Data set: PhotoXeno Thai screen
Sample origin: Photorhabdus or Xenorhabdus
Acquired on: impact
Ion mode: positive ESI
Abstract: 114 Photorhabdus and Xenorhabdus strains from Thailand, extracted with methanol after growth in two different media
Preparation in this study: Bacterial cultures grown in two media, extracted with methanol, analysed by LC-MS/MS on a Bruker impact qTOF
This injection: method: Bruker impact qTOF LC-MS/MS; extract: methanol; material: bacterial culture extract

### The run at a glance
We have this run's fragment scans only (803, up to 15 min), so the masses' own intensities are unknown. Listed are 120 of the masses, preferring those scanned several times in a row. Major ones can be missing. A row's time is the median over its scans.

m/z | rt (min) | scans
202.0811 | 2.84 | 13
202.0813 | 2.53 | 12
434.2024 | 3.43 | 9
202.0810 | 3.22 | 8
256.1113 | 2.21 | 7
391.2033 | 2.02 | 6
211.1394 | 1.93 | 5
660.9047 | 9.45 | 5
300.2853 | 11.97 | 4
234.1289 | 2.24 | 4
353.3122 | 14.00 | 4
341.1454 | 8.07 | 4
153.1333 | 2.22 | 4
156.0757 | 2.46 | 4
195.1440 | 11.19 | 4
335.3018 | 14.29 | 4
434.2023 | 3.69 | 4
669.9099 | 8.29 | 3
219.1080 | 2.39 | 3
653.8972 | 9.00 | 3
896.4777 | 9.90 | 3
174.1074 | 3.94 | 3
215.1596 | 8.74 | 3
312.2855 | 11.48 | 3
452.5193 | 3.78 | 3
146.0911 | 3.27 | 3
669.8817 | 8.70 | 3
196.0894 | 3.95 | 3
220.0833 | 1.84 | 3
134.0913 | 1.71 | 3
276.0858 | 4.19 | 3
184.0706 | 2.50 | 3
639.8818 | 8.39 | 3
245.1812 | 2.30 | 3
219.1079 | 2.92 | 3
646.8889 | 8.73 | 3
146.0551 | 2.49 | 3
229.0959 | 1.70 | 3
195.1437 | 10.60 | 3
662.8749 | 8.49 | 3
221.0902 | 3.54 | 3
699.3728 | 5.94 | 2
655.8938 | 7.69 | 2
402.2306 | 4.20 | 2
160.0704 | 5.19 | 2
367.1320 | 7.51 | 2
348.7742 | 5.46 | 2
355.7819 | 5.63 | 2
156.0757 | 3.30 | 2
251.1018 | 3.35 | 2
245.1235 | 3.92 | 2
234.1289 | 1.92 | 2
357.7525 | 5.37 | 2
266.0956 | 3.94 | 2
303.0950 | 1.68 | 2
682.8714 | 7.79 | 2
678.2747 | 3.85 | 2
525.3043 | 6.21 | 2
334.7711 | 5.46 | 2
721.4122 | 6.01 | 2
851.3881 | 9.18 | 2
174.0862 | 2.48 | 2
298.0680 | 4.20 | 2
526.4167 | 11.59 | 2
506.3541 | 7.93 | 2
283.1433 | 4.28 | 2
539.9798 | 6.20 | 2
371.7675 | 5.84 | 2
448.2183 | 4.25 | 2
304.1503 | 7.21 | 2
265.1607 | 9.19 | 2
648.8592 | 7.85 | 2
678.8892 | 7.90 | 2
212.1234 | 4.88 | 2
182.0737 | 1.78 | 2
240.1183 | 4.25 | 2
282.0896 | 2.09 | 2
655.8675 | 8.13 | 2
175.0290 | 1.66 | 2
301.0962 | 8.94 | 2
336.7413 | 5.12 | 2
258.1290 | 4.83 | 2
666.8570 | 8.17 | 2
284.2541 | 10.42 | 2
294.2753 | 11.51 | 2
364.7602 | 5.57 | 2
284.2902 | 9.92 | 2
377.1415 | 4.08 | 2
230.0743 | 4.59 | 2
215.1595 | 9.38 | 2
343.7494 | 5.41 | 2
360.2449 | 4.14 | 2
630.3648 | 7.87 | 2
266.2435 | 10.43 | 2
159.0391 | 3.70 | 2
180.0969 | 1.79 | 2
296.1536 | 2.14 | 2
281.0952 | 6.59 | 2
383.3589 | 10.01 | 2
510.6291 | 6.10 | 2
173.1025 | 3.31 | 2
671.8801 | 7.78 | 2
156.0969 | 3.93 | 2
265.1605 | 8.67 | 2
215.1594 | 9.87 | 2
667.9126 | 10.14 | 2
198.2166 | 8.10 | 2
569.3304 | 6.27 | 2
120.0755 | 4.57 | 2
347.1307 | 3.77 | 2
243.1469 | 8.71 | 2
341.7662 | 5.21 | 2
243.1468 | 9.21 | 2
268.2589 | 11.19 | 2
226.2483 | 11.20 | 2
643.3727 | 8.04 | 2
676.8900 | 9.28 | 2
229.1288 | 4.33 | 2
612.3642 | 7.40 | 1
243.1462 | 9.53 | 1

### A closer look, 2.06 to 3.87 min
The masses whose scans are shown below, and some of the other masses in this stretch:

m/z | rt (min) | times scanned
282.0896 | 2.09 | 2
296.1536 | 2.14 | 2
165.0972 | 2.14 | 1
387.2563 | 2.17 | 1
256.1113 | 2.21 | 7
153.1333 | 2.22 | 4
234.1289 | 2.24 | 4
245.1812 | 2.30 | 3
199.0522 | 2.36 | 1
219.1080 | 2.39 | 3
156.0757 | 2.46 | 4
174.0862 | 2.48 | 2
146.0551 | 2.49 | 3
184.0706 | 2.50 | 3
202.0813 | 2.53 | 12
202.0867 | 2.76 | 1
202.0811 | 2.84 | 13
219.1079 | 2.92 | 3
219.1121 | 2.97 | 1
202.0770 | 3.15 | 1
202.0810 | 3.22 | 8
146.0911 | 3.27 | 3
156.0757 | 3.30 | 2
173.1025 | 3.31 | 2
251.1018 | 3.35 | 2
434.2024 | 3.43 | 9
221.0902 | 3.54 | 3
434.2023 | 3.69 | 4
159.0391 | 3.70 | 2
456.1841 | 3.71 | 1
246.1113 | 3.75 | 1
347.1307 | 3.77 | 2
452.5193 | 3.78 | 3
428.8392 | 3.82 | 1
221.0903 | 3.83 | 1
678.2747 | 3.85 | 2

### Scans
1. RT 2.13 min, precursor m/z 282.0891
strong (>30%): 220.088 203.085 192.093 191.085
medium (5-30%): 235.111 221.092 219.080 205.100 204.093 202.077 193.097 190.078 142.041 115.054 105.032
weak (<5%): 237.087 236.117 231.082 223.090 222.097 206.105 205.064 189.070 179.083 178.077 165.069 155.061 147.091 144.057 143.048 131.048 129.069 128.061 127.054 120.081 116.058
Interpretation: Likely calcium adduct ion: CaC16H18O2+. (p = 0.50)

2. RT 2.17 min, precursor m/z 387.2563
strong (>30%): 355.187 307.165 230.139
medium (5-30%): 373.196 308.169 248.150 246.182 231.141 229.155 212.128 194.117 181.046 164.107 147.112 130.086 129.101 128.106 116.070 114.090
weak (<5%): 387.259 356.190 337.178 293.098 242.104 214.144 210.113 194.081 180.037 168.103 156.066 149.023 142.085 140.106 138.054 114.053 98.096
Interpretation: C18H35N4O5+; most likely C18H34N4O5 as [M+H]+. No structure assigned. (p = 0.85). Class: Polypeptides. This scan alone may not settle the call.
Peak formulas, by exact mass: 114.090 C6H12NO+; 116.070 C5H10NO2+; 128.106 C7H14NO+; 129.101 C6H13N2O+; 130.086 C6H12NO2+; 147.112 C6H15N2O2+; 164.107 C10H14NO+; 194.117 C11H16NO2+ loss of C7H19N3O3; 212.128 C11H18NO3+ loss of C7H17N3O2; 230.139 C11H20NO4+ loss of C7H15N3O; 248.150 C11H22NO5+ loss of C7H13N3; 387.259 precursor
Structure candidates for C18H34N4O5 [M+H]+, most likely first: 12% CC(=O)NC(C(=O)NC(C(=O)NC(CCCCN)C(=O)O)C(C)C)C(C)C (in silico); 88% other

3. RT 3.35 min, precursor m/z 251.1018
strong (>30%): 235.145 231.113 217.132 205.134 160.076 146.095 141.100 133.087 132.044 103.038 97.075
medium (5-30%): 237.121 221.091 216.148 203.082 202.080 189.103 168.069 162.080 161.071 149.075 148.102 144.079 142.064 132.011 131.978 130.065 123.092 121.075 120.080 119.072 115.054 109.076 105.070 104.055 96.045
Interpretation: Precursor loses CH2O to 221.091. Fragments with one fitting formula: 123.092 C7H11N2+, 109.076 C6H9N2+. Ranked ion formulas (unconfirmed): C12H15N2O4+ 0.45.

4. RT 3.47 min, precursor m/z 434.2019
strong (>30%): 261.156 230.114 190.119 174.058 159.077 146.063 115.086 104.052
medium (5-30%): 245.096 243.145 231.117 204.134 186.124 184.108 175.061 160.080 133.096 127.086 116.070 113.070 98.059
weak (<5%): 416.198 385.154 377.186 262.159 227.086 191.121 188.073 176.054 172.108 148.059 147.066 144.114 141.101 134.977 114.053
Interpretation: C17H32N5O6S+; most likely C17H31N5O6S as [M+H]+. No structure assigned. (p = 0.81).
Peak formulas, by exact mass: 98.059 C5H8NO+; 104.052 C4H10NS+; 113.070 C5H9N2O+; 115.086 C5H11N2O+; 116.070 C5H10NO2+; 127.086 C6H11N2O+; 141.101 C7H13N2O+; 146.063 C6H12NOS+; 159.077 C6H11N2O3+; 172.108 C7H14N3O2+; 174.058 C7H12NO2S+; 204.134 C8H18N3O3+
Structure candidates for C17H31N5O6S [M+H]+, most likely first: 11% CNC(=O)NCCCC(NC(=O)C(C)NC(=O)C(CCSC)NC(C)=O)C(=O)O (in silico); 89% other

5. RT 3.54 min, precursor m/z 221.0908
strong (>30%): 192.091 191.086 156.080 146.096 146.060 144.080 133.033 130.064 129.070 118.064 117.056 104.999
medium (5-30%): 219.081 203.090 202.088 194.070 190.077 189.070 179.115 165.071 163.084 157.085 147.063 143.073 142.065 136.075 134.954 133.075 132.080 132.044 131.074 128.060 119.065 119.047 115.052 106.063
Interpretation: Ion formula probably C11H13N2O3+.

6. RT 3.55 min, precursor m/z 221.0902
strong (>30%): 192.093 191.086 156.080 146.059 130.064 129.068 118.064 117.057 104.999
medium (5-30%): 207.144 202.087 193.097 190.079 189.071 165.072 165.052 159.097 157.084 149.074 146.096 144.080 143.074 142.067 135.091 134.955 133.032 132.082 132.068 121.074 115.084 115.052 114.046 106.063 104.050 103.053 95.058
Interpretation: Ion formula probably C11H13N2O3+.

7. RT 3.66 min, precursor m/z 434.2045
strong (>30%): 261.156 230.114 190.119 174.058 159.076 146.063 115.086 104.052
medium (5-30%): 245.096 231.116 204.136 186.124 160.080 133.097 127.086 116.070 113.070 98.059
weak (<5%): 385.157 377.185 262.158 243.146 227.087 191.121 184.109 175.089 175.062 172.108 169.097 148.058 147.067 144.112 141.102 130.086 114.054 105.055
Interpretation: C17H32N5O6S+; most likely C17H31N5O6S as [M+H]+. No structure assigned. (p = 0.81).
Peak formulas, by exact mass: 98.059 C5H8NO+; 104.052 C4H10NS+; 113.070 C5H9N2O+; 115.086 C5H11N2O+; 116.070 C5H10NO2+; 127.086 C6H11N2O+; 141.102 C7H13N2O+; 146.063 C6H12NOS+; 159.076 C6H11N2O3+; 174.058 C7H12NO2S+; 377.185 C15H29N4O5S+ loss of C2H3NO
Structure candidates for C17H31N5O6S [M+H]+, most likely first: 11% CNC(=O)NCCCC(NC(=O)C(C)NC(=O)C(CCSC)NC(C)=O)C(=O)O (in silico); 89% other

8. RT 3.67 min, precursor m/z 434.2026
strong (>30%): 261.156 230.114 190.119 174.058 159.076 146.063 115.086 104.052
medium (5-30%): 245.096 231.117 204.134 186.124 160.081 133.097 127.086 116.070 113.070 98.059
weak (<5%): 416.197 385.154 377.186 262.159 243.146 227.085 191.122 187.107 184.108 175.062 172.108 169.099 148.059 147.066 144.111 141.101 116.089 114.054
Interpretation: C17H32N5O6S+; most likely C17H31N5O6S as [M+H]+. No structure assigned. (p = 0.81).
Peak formulas, by exact mass: 98.059 C5H8NO+; 104.052 C4H10NS+; 113.070 C5H9N2O+; 115.086 C5H11N2O+; 116.070 C5H10NO2+; 127.086 C6H11N2O+; 141.101 C7H13N2O+; 146.063 C6H12NOS+; 159.076 C6H11N2O3+; 174.058 C7H12NO2S+; 184.108 C8H14N3O2+; 186.124 C8H16N3O2+; 190.119 C7H16N3O3+; 204.134 C8H18N3O3+
Structure candidates for C17H31N5O6S [M+H]+, most likely first: 11% CNC(=O)NCCCC(NC(=O)C(C)NC(=O)C(CCSC)NC(C)=O)C(=O)O (in silico); 89% other

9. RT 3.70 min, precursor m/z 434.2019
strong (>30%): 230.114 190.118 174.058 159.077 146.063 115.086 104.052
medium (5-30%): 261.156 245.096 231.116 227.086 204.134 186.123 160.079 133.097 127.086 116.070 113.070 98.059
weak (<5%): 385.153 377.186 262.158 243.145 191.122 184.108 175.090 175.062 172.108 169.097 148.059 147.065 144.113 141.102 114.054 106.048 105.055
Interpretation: C17H32N5O6S+; most likely C17H31N5O6S as [M+H]+. No structure assigned. (p = 0.81).
Peak formulas, by exact mass: 98.059 C5H8NO+; 104.052 C4H10NS+; 113.070 C5H9N2O+; 115.086 C5H11N2O+; 116.070 C5H10NO2+; 127.086 C6H11N2O+; 146.063 C6H12NOS+; 159.077 C6H11N2O3+; 174.058 C7H12NO2S+; 186.123 C8H16N3O2+; 190.118 C7H16N3O3+; 204.134 C8H18N3O3+
Structure candidates for C17H31N5O6S [M+H]+, most likely first: 11% CNC(=O)NCCCC(NC(=O)C(C)NC(=O)C(CCSC)NC(C)=O)C(=O)O (in silico); 89% other

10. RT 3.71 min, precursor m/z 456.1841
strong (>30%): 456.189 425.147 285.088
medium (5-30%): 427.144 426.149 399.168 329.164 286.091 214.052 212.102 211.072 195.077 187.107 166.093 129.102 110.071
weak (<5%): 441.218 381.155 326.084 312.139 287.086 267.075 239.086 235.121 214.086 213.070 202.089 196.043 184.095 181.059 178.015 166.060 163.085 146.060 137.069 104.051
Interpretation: Elutes with scan 7, and the two masses fit one molecule, C17H31N5O6S, as [M+H]+ there and [M+Na]+ here. The ion is then C17H31N5NaO6S+.
Peak formulas, by exact mass: 110.071 C5H8N3+; 129.102 C6H13N2O+; 425.147 C16H26N4NaO6S+ loss of CH5N; 456.189 precursor

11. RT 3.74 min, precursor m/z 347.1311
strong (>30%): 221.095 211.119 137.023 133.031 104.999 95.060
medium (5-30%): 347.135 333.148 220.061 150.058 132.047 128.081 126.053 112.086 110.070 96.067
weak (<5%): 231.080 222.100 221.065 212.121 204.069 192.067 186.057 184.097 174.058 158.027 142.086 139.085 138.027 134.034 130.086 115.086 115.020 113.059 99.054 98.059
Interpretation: Ion formula probably C16H19N4O5+. (p = 0.51).
Peak formulas, by exact mass: 95.060 C5H7N2+; 110.070 C5H8N3+; 112.086 C5H10N3+; 126.053 C6H8NO2+; 128.081 C5H10N3O+; 137.023 C7H5O3+; 142.086 C7H12NO2+; 211.119 C9H15N4O2+ loss of C7H4O3; 220.061 C11H10NO4+ loss of C5H9N3O; 347.135 precursor
Structure candidates for C16H18N4O5 [M+H]+, most likely first: 23% CC1OC(c2cccc(O)c2O)=NC1C(=O)N(O)CCc1c[nH]cn1; 20% OPV, CC1ON(CCc2cnc[nH]2)C(=O)C1NC(=O)c1cccc(O)c1O; 57% other

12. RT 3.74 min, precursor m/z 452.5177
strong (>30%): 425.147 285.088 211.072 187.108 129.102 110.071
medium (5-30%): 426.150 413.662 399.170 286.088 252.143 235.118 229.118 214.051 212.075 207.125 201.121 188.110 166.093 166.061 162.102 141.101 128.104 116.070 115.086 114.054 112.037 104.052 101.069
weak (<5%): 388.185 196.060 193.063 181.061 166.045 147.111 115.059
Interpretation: Fragments with one fitting formula: 116.070 C5H10NO2+, 115.086 C5H11N2O+, 101.069 C4H9N2O+.

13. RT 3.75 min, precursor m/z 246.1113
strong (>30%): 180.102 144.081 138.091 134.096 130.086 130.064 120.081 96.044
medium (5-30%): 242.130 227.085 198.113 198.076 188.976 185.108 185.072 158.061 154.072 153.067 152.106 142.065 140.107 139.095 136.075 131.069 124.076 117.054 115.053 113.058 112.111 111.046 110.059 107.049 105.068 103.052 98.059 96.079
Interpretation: Ion formula probably C14H16NO3+. (p = 0.57).
Peak formulas, by exact mass: 96.044 C5H6NO+ loss of C9H10O2; 96.079 C6H10N+ loss of C8H6O3; 98.059 C5H8NO+ loss of C9H8O2; 103.052 C8H7+ loss of C6H9NO3; 105.068 C8H9+ loss of C6H7NO3; 107.049 C7H7O+ loss of C7H9NO2; 110.059 C6H8NO+ loss of C8H8O2; 113.058 C6H9O2+ loss of C8H7NO; 115.053 C9H7+ loss of C5H9NO3; 117.054 C5H9O3+ loss of C9H7N; 120.081 C8H10N+ loss of C6H6O3; 130.064 C9H8N+ loss of C5H8O3; 130.086 C6H12NO2+ loss of C8H4O; 136.075 C8H10NO+ loss of C6H6O2; 138.091 C8H12NO+ loss of C6H4O2; 142.065 C10H8N+ loss of C4H8O3; 180.102 C10H14NO2+ loss of C4H2O

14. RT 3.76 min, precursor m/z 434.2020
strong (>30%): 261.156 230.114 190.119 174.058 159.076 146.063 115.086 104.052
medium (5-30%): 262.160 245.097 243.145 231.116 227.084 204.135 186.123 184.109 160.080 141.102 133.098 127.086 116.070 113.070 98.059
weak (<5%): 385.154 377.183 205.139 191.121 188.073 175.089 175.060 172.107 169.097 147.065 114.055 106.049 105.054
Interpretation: C17H32N5O6S+; most likely C17H31N5O6S as [M+H]+. No structure assigned. (p = 0.81).
Peak formulas, by exact mass: 98.059 C5H8NO+; 104.052 C4H10NS+; 113.070 C5H9N2O+; 115.086 C5H11N2O+; 116.070 C5H10NO2+; 127.086 C6H11N2O+; 141.102 C7H13N2O+; 146.063 C6H12NOS+; 159.076 C6H11N2O3+; 174.058 C7H12NO2S+; 186.123 C8H16N3O2+; 227.084 C10H15N2O2S+; 385.154 C16H25N4O5S+
Structure candidates for C17H31N5O6S [M+H]+, most likely first: 11% CNC(=O)NCCCC(NC(=O)C(C)NC(=O)C(CCSC)NC(C)=O)C(=O)O (in silico); 89% other

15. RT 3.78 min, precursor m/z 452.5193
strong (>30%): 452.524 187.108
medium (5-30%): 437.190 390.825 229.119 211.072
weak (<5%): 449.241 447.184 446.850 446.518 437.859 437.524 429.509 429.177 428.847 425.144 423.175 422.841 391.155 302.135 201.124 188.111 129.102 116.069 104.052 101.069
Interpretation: Fragments with one fitting formula: 116.069 C5H10NO2+, 101.069 C4H9N2O+.

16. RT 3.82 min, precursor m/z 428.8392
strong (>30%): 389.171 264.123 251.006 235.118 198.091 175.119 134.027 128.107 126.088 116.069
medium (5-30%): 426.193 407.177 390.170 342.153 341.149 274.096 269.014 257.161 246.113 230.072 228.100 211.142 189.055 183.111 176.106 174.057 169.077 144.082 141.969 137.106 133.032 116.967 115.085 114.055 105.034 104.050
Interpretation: Fragments with one fitting formula: 116.069 C5H10NO2+, 115.085 C5H11N2O+, 114.055 C5H8NO2+.

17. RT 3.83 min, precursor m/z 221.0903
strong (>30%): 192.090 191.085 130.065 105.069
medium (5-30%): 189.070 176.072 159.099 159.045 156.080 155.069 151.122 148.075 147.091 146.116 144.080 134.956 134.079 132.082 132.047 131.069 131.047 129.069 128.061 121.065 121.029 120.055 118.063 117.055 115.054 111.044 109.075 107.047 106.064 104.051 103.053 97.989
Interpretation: Ion formula probably C11H13N2O3+. This scan alone may not settle the call. (p = 0.79).
Peak formulas, by exact mass: 103.053 C8H7+ loss of C3H6N2O3; 105.069 C8H9+ loss of C3H4N2O3; 106.064 C7H8N+ loss of C4H5NO3; 107.047 C7H7O+ loss of C4H6N2O2; 109.075 C6H9N2+ loss of C5H4O3; 111.044 C6H7O2+ loss of C5H6N2O; 115.054 C9H7+ loss of C2H6N2O3; 117.055 C5H9O3+ loss of C6H4N2; 118.063 C8H8N+ loss of C3H5NO3; 121.029 C7H5O2+ loss of C4H8N2O; 121.065 C8H9O+ loss of C3H4N2O2; 129.069 C10H9+ loss of CH4N2O3; 130.065 C9H8N+ loss of C2H5NO3; 131.047 C9H7O+ loss of C2H6N2O2; 132.082 C9H10N+ loss of C2H3NO3; 147.091 C9H11N2+ loss of C2H2O3; 148.075 C9H10NO+ loss of C2H3NO2; 155.069 C8H11O3+ loss of C3H2N2; 176.072 C10H10NO2+ loss of CH3NO

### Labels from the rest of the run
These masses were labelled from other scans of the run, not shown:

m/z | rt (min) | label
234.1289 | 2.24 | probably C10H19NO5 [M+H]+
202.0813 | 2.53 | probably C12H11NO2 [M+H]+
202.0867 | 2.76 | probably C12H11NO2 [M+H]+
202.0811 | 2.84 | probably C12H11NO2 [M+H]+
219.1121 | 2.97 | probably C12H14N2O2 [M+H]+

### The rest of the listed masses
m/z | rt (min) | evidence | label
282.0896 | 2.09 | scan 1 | probably a calcium adduct ion
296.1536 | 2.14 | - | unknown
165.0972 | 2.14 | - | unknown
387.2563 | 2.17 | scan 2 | probably C18H34N4O5 [M+H]+
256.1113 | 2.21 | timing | probably [M+Na]+ of the molecule that gives 234.1289 (C10H19NO5)
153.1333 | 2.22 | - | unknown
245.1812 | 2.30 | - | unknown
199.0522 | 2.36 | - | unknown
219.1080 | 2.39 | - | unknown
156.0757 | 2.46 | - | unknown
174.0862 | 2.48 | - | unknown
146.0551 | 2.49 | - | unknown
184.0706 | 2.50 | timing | probably [M+H-H2O]+ of the molecule that gives 202.0813 (C12H11NO2)
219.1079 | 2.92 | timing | probably [M+NH4]+ of the molecule that gives 202.0811 (C12H11NO2)
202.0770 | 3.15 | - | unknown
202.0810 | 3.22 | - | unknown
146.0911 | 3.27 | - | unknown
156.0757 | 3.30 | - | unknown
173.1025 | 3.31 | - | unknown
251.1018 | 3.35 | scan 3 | unknown
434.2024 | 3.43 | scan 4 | probably C17H31N5O6S [M+H]+
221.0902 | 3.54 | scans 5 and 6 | tentatively C11H13N2O3+
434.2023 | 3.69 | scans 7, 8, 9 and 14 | probably C17H31N5O6S [M+H]+
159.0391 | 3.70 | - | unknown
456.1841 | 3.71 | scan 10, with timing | probably [M+Na]+ of the molecule that gives 434.2023 (C17H31N5O6S)
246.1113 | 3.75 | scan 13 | tentatively C14H16NO3+
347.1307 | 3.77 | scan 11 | tentatively C16H19N4O5+
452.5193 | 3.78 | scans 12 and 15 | unknown
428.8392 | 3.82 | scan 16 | unknown
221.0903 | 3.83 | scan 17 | tentatively C11H13N2O3+
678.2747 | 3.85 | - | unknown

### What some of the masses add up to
- At 2.24 min, 2 masses probably come from one molecule, C10H19NO5: 234.1289 [M+H]+ and 256.1113 [M+Na]+.
- At 2.53 min, 2 masses probably come from one molecule, C12H11NO2: 202.0813 [M+H]+ and 184.0706 [M+H-H2O]+.
- At 2.84 min, 2 masses probably come from one molecule, C12H11NO2: 202.0811 [M+H]+ and 219.1079 [M+NH4]+.
- At 3.69 min, 2 masses probably come from one molecule, C17H31N5O6S: 434.2023 [M+H]+ and 456.1841 [M+Na]+.